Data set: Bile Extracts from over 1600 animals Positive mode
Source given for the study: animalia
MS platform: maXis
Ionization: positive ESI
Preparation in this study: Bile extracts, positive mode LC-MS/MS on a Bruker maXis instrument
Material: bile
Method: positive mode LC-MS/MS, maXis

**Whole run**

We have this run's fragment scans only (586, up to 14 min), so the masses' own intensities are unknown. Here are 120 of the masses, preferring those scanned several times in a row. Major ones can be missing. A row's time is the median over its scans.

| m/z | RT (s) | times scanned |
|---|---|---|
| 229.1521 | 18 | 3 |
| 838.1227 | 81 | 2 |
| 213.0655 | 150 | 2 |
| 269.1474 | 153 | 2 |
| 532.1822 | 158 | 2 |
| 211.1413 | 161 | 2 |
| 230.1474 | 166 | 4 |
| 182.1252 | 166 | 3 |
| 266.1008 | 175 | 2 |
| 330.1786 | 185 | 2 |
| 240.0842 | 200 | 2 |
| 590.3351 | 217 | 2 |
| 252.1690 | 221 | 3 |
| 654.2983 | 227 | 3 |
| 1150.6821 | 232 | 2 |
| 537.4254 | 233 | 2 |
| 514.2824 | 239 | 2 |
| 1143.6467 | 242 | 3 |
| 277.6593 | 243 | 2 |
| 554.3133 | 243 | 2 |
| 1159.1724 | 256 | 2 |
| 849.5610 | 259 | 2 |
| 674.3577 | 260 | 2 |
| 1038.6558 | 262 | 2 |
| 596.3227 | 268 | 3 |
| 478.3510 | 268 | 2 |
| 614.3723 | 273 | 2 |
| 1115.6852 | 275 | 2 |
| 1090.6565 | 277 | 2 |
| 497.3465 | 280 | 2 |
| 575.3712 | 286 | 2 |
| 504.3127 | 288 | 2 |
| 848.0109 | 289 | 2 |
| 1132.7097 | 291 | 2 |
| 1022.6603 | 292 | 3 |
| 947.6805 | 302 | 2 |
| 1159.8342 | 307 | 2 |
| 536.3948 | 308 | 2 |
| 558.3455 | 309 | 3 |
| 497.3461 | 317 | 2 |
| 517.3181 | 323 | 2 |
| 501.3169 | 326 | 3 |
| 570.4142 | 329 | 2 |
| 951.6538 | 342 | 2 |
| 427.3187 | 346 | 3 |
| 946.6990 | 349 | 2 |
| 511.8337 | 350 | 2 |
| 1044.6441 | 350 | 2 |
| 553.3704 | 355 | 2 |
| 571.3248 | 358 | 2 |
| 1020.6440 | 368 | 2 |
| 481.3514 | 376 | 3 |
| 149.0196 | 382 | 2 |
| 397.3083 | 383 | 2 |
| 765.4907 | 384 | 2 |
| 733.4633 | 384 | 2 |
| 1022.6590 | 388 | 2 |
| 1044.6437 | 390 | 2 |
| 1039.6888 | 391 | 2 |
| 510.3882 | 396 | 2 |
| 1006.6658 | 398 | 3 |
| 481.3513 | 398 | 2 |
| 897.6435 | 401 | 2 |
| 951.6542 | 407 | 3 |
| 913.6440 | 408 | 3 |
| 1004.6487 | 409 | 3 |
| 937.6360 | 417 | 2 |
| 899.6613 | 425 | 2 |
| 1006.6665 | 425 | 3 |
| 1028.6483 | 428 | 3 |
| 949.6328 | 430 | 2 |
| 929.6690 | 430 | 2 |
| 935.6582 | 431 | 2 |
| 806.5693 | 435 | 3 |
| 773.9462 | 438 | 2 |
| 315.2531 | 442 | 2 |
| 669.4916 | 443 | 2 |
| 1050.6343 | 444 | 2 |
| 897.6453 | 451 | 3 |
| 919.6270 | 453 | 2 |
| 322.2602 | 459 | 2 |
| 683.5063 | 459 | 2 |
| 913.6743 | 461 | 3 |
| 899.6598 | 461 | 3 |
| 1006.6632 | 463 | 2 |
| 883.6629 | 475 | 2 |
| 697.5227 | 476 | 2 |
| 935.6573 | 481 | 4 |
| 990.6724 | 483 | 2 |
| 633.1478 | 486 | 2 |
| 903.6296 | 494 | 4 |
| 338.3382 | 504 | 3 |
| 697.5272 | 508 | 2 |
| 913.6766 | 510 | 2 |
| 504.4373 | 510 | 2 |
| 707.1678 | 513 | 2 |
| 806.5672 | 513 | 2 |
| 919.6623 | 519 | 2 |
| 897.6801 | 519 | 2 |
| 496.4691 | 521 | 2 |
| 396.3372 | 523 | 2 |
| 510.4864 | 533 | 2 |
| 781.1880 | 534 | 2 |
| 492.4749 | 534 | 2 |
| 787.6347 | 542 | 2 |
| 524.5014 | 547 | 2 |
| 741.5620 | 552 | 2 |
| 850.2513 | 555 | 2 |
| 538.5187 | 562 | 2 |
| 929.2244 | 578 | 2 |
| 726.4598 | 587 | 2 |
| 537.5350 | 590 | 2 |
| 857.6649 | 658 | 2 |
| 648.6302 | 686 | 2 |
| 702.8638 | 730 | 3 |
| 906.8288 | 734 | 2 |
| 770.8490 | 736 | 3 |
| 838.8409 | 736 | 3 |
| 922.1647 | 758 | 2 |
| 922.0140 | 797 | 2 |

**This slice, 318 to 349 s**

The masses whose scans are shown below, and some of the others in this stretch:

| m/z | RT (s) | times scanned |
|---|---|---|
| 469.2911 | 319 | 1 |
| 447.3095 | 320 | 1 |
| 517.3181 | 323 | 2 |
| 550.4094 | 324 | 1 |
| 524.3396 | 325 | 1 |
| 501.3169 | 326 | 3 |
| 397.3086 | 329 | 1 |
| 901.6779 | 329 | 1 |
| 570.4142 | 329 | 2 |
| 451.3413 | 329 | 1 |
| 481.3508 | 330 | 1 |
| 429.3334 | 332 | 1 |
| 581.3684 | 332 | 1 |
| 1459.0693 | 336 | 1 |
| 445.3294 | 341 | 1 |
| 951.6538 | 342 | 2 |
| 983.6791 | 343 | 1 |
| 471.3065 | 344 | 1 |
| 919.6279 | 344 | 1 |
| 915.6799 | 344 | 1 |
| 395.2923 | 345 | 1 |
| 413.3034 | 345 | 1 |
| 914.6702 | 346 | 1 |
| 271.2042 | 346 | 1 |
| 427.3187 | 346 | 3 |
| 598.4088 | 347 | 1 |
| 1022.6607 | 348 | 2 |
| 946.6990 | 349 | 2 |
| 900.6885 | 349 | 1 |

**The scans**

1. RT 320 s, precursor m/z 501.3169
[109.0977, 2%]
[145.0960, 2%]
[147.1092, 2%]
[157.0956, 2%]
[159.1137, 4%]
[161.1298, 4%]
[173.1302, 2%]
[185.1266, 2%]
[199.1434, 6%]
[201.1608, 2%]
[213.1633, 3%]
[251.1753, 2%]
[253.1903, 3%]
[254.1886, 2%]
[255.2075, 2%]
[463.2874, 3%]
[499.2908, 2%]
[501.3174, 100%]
Fragments with one fitting formula: 145.0960 C6H13N2O2+. No confident formula. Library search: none.

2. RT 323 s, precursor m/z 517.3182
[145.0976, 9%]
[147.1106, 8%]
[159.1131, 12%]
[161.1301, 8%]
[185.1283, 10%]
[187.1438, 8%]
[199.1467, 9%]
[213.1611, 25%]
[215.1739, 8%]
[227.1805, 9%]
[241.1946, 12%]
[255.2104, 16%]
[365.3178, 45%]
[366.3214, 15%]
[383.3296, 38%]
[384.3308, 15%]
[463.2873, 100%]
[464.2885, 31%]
The ion is C27H49O7S+. A better scan would help confirm this. Some main peaks are unassigned, so the spectrum may be mixed.

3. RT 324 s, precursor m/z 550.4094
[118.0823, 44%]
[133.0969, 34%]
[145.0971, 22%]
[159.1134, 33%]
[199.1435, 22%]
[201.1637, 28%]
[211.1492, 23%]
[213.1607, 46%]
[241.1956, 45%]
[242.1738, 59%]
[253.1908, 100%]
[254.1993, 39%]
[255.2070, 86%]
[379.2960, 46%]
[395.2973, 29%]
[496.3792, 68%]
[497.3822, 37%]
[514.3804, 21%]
The ion is C32H56NO6+. Some main peaks are unassigned, so the spectrum may be mixed.

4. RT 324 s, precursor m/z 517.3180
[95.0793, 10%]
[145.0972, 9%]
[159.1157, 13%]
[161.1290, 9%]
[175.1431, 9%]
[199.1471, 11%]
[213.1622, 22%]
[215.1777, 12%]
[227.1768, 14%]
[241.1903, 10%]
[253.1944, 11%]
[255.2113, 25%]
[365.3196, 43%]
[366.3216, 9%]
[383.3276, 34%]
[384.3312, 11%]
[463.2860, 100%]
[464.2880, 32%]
Ion C27H49O7S+, likely [M+H]+ of C27H48O7S; structure open. Likely class: Steroids and steroid derivatives.
Peak formulas, by exact mass:
- 463.2860 = C27H43O4S+ (loss of 3 H2O)
- 365.3196 = C24H45S+ (loss of C3H4O7)
- 215.1777 = C16H23+
- 213.1622 = C16H21+
- 199.1471 = C15H19+
- 159.1157 = C12H15+
Ranked candidates for C27H48O7S [M+H]+:
- 0.13 CC(CCCC(C)C1CCC2C3C(O)CC4CC(O)CCC4(C)C3CC(O)C12C)COS(=O)(=O)O (in silico)
- 0.87 other

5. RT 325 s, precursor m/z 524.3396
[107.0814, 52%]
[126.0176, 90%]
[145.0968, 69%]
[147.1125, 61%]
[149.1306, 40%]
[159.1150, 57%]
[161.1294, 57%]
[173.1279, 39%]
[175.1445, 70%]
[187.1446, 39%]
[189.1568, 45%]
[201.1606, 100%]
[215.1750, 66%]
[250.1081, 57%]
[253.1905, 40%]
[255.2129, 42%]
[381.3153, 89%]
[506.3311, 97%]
The ion is C29H50NO5S+. Some main peaks are unassigned, so the spectrum may be mixed.

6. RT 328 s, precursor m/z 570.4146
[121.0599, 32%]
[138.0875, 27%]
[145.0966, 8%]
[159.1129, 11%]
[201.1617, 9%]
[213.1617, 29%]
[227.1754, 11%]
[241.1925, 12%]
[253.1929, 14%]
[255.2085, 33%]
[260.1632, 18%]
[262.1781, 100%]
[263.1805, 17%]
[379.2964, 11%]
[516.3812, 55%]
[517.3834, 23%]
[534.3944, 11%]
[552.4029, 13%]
Ion C35H56NO5+, likely [M+H]+ of C35H55NO5; structure open. Likely class: Steroids and steroid derivatives.
Peak formulas, by exact mass:
- 552.4029 = C35H54NO4+ (loss of H2O)
- 534.3944 = C35H52NO3+ (loss of 2 H2O)
- 516.3812 = C35H50NO2+ (loss of 3 H2O)
- 379.2964 = C27H39O+ (loss of C8H17NO4)
- 262.1781 = C16H24NO2+
- 260.1632 = C16H22NO2+
- 255.2085 = C19H27+
- 241.1925 = C18H25+
- 213.1617 = C16H21+
- 201.1617 = C15H21+
Ranked candidates for C35H55NO5 [M+H]+:
- 0.12 CC(CCCC(C)C1C(O)CC2C3C(O)CC4CC(O)CCC4(C)C3CCC21C)C(=O)NCCc1ccc(O)cc1 (in silico)
- 0.08 CC(CCCC(C)C1CCC2C3C(O)CC4CC(O)CCC4(C)C3CC(O)C12C)C(=O)NCCc1ccc(O)cc1 (in silico)
- 0.80 other

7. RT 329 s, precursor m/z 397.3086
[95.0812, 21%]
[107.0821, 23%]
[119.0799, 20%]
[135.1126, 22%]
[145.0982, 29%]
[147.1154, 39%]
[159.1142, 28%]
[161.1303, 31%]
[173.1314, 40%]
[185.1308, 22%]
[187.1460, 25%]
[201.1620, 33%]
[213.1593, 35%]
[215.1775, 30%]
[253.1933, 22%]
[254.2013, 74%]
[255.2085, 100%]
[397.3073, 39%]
The ion is C27H41O2+. Likely class: Steroids and steroid derivatives.
Peak formulas, by exact mass:
- 397.3073 = precursor
- 255.2085 = C19H27+ (loss of C8H14O2)
- 215.1775 = C16H23+ (loss of C11H18O2)
- 201.1620 = C15H21+ (loss of C12H20O2)
- 187.1460 = C14H19+
- 185.1308 = C14H17+
- 173.1314 = C13H17+
- 147.1154 = C11H15+

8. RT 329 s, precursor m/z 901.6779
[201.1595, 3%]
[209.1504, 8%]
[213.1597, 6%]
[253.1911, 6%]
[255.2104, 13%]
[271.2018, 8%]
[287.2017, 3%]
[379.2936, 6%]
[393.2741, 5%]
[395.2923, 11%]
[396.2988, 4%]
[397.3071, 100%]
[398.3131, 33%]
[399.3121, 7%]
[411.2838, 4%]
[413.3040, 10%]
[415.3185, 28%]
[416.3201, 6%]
The ion is C54H93O10+. Likely class: Steroids and steroid derivatives.
Peak formulas, by exact mass:
- 415.3185 = C27H43O3+
- 413.3040 = C27H41O3+
- 397.3071 = C27H41O2+
- 395.2923 = C27H39O2+
- 255.2104 = C19H27+

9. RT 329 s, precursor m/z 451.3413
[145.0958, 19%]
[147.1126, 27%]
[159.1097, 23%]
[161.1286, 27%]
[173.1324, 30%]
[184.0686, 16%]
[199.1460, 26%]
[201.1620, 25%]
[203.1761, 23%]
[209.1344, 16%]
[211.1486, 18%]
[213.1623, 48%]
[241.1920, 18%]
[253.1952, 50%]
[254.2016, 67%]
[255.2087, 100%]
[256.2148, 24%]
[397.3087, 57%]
The ion is C27H47O5+. Some main peaks are unassigned, so the spectrum may be mixed.

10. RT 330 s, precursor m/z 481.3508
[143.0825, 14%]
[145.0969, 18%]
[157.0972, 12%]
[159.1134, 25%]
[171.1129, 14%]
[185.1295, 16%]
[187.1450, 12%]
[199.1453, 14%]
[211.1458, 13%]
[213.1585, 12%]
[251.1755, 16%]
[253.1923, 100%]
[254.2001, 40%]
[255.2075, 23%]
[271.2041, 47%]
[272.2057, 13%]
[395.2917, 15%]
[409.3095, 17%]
Tentative composition C28H49O6+. Another ion of the same compound would help confirm this. Some main peaks are unassigned, so the spectrum may be mixed.

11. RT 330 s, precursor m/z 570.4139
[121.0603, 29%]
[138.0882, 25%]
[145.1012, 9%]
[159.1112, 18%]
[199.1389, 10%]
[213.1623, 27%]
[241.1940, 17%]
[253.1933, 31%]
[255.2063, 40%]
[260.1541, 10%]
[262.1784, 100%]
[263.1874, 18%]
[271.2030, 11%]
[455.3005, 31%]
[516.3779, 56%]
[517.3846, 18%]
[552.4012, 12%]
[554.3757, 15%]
Ion C35H56NO5+, likely [M+H]+ of C35H55NO5; structure open. Likely class: Steroids and steroid derivatives.
Peak formulas, by exact mass:
- 552.4012 = C35H54NO4+ (loss of H2O)
- 517.3846 = C32H53O5+ (loss of C3H3N)
- 271.2030 = C19H27O+
- 262.1784 = C16H24NO2+
- 241.1940 = C18H25+
- 213.1623 = C16H21+
- 145.1012 = C11H13+
Ranked candidates for C35H55NO5 [M+H]+:
- 0.12 CC(CCCC(C)C1C(O)CC2C3C(O)CC4CC(O)CCC4(C)C3CCC21C)C(=O)NCCc1ccc(O)cc1 (in silico)
- 0.08 CC(CCCC(C)C1CCC2C3C(O)CC4CC(O)CCC4(C)C3CC(O)C12C)C(=O)NCCc1ccc(O)cc1 (in silico)
- 0.80 other

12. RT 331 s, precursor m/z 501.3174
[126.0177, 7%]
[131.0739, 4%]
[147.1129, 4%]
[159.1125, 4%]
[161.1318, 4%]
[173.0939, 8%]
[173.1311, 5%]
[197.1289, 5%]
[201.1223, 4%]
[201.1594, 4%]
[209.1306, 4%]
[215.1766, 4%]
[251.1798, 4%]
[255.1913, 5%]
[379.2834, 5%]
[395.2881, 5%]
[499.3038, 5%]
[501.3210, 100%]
Tentative composition C30H45O6+. The call may need more than this one scan.

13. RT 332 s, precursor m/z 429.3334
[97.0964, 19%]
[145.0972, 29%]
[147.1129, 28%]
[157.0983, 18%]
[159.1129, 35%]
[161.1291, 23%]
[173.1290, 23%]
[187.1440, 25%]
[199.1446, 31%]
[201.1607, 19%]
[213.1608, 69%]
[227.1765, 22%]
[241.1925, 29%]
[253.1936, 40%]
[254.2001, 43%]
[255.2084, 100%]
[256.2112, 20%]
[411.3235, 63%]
Mass differences fit H2O to 411.3235. Tentative formulas, best first: C23H45N2O5+ 0.28. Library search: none.

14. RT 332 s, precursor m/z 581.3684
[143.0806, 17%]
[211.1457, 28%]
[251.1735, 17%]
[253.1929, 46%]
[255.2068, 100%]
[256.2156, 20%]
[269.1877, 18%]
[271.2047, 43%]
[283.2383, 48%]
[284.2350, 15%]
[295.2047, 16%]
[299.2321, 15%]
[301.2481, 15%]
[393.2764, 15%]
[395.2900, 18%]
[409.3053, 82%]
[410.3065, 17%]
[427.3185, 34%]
Tentative composition C32H53O9+. A better scan would help confirm this. Some main peaks are unassigned, so the spectrum may be mixed.

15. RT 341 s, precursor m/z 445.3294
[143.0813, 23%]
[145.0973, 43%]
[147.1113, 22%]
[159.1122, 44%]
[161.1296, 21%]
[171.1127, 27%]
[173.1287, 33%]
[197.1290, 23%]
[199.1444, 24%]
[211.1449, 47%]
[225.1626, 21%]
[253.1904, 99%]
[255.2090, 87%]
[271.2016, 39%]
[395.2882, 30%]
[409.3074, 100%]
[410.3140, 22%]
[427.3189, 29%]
The ion is C28H45O4+. Some main peaks are unassigned, so the spectrum may be mixed.

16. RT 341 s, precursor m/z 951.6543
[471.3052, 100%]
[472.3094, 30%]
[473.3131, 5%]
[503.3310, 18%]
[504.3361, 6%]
Tentative composition C54H90N2NaO10+. The selected precursor is its M+2 isotope peak.

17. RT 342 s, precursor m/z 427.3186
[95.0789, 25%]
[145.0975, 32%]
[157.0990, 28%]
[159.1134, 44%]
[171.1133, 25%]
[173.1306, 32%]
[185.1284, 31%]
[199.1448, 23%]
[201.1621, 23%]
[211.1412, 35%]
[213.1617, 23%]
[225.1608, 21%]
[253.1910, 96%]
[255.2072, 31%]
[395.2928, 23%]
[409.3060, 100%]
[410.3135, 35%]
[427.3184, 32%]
The ion is C28H43O3+. Some main peaks are unassigned, so the spectrum may be mixed.

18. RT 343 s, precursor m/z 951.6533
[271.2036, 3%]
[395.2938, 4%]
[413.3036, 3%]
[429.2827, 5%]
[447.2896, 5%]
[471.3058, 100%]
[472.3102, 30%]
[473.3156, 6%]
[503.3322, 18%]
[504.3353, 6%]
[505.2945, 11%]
Tentative composition C54H90N2NaO10+. The selected precursor is its M+2 isotope peak.

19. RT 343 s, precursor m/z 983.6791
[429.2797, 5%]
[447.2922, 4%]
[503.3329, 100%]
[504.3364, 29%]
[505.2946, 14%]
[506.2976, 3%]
The ion is C56H96NaO12+. Likely class: Steroids and steroid derivatives.

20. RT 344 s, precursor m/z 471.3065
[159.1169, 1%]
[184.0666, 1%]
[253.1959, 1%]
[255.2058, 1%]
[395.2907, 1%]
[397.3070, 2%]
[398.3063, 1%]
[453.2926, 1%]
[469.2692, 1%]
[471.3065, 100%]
Tentative composition C27H44NaO5+. A better scan would help confirm this.
Peak formulas, by exact mass:
- 471.3065 = precursor
- 453.2926 = C27H42NaO4+ (loss of H2O)
- 397.3070 = C25H42NaO2+ (loss of C2H2O3)
- 159.1169 = C12H15+

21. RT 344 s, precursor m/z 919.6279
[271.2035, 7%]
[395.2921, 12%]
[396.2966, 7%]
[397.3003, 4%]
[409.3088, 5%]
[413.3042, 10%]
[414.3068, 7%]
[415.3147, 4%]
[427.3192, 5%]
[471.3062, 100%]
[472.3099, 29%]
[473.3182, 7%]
The ion is C54H88NaO10+. Likely class: Steroids and steroid derivatives.
Peak formulas, by exact mass:
- 415.3147 = C25H44NaO3+

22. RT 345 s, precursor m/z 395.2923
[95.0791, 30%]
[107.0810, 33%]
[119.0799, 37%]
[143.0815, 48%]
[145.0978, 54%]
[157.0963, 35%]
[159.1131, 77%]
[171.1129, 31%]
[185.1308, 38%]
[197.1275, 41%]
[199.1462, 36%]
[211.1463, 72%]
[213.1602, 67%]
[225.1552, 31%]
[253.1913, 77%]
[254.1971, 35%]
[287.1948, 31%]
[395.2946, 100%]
Fragments with one fitting formula: 119.0799 C4H11N2O2+. No confident formula. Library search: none.

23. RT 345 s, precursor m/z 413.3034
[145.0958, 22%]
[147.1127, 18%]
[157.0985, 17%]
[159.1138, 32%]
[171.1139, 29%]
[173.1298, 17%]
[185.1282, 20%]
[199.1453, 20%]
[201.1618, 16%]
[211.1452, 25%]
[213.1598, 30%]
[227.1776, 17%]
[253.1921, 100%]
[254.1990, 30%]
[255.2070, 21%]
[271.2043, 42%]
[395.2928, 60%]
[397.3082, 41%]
The ion is C27H41O3+. A better scan would help confirm this. Some main peaks are unassigned, so the spectrum may be mixed.

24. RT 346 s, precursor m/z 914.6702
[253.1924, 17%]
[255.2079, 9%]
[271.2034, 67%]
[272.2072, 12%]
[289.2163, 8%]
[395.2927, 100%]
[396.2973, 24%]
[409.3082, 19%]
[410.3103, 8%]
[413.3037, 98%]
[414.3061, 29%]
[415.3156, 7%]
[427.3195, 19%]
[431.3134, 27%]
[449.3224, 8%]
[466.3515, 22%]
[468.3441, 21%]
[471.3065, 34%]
Ion C54H92NO10+, likely [2M+NH4]+ of C27H44O5; structure open. Likely class: Steroids and steroid derivatives. Another ion of the same compound would help confirm this.
Peak formulas, by exact mass:
- 468.3441 = C30H46NO3+
- 466.3515 = C27H48NO5+
- 431.3134 = C27H43O4+
- 427.3195 = C28H43O3+
- 413.3037 = C27H41O3+
- 409.3082 = C28H41O2+
- 395.2927 = C27H39O2+
- 289.2163 = C19H29O2+
- 271.2034 = C19H27O+
- 255.2079 = C19H27+

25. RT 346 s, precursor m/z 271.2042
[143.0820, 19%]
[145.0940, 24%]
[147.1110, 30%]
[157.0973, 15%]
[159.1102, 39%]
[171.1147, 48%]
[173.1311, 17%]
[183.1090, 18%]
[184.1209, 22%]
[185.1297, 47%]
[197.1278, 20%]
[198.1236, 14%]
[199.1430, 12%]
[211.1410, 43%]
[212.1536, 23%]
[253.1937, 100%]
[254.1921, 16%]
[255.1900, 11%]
Tentative composition C19H27O+. Possibly formed in the source. Some main peaks are unassigned, so the spectrum may be mixed.

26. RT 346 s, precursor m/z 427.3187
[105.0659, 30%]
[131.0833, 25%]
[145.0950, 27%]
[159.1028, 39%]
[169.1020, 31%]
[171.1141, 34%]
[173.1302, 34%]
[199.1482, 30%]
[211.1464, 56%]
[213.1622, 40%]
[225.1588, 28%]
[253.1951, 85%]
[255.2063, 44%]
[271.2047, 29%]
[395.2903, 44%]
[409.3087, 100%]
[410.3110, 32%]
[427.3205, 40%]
The ion is C28H43O3+. Likely class: Steroids and steroid derivatives.
Peak formulas, by exact mass:
- 427.3205 = precursor
- 409.3087 = C28H41O2+ (loss of H2O)
- 395.2903 = C27H39O2+ (loss of CH4O)
- 271.2047 = C19H27O+ (loss of C9H16O2)
- 213.1622 = C16H21+
- 211.1464 = C16H19+
- 199.1482 = C15H19+
- 169.1020 = C13H13+
- 159.1028 = C8H15O3+
Ranked candidates for C28H46O5 [M+H-2H2O]+:
- 0.17 Methyl-3,7,12-trihydroxycholest-24-ene-26-oate, COC(=O)C(C)=CCCC(C)C1CCC2C3C(O)CC4CC(O)CCC4(C)C3CC(O)C12C
- 0.83 other

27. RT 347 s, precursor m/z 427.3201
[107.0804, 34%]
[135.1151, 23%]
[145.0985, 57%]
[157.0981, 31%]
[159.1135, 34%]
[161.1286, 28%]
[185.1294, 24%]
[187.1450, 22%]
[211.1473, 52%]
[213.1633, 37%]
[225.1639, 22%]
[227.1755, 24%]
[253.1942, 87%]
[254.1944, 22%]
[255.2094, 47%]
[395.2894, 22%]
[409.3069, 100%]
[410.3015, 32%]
The ion is C28H43O3+.

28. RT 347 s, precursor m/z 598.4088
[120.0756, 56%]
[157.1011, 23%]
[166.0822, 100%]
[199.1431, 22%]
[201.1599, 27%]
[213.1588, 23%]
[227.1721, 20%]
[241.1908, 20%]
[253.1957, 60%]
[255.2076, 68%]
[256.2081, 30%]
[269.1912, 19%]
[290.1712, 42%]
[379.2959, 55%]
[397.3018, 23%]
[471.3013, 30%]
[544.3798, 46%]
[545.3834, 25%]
The ion is C36H56NO6+.
Peak formulas, by exact mass:
- 545.3834 = C33H53O6+ (loss of C3H3N)
- 544.3798 = C36H50NO3+ (loss of 3 H2O)
- 379.2959 = C27H39O+
- 269.1912 = C19H25O+
- 157.1011 = C12H13+

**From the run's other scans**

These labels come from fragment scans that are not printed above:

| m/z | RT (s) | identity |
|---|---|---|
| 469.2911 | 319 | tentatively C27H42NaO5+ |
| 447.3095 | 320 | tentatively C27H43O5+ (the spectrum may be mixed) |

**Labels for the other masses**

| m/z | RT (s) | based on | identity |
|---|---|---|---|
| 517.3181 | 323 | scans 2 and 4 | probably C27H48O7S [M+H]+ |
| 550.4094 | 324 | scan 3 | probably C32H56NO6+ (the spectrum may be mixed) |
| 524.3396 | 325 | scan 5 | probably C29H50NO5S+ (the spectrum may be mixed) |
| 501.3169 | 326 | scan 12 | tentatively C30H45O6+ |
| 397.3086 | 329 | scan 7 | C27H41O2+ |
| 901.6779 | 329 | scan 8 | C54H93O10+ |
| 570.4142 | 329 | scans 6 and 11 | probably C35H55NO5 [M+H]+ |
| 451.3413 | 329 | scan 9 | probably C27H47O5+ (the spectrum may be mixed) |
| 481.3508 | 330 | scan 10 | tentatively C28H49O6+ (the spectrum may be mixed) |
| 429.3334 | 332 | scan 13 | not assigned |
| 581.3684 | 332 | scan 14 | tentatively C32H53O9+ (the spectrum may be mixed) |
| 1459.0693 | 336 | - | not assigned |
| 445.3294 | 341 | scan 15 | probably C28H45O4+ (the spectrum may be mixed) |
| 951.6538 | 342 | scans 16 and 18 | perhaps an isotope peak of C54H90N2NaO10+ |
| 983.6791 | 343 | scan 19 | C56H96NaO12+ |
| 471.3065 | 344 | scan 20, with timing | probably [M+Na]+ of the molecule that gives 914.6702 (C27H44O5) |
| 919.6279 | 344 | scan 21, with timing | probably [2M+Na]+ of the molecule that gives 914.6702 (C27H44O5) |
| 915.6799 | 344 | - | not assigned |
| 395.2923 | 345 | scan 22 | not assigned |
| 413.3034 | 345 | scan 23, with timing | probably [M+H-2H2O]+ of the molecule that gives 914.6702 (C27H44O5) |
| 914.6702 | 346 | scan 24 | probably C27H44O5 [2M+NH4]+ |
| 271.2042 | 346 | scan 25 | tentatively C19H27O+ (the spectrum may be mixed) |
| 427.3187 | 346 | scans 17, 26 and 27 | probably C28H43O3+ (the spectrum may be mixed) |
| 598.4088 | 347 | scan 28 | C36H56NO6+ |
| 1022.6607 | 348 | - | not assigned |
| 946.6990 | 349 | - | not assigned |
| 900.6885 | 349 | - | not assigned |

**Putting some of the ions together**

- At 346 s, 4 masses probably come from one molecule, C27H44O5: 914.6702 [2M+NH4]+, 471.3065 [M+Na]+, 413.3034 [M+H-2H2O]+ and 919.6279 [2M+Na]+.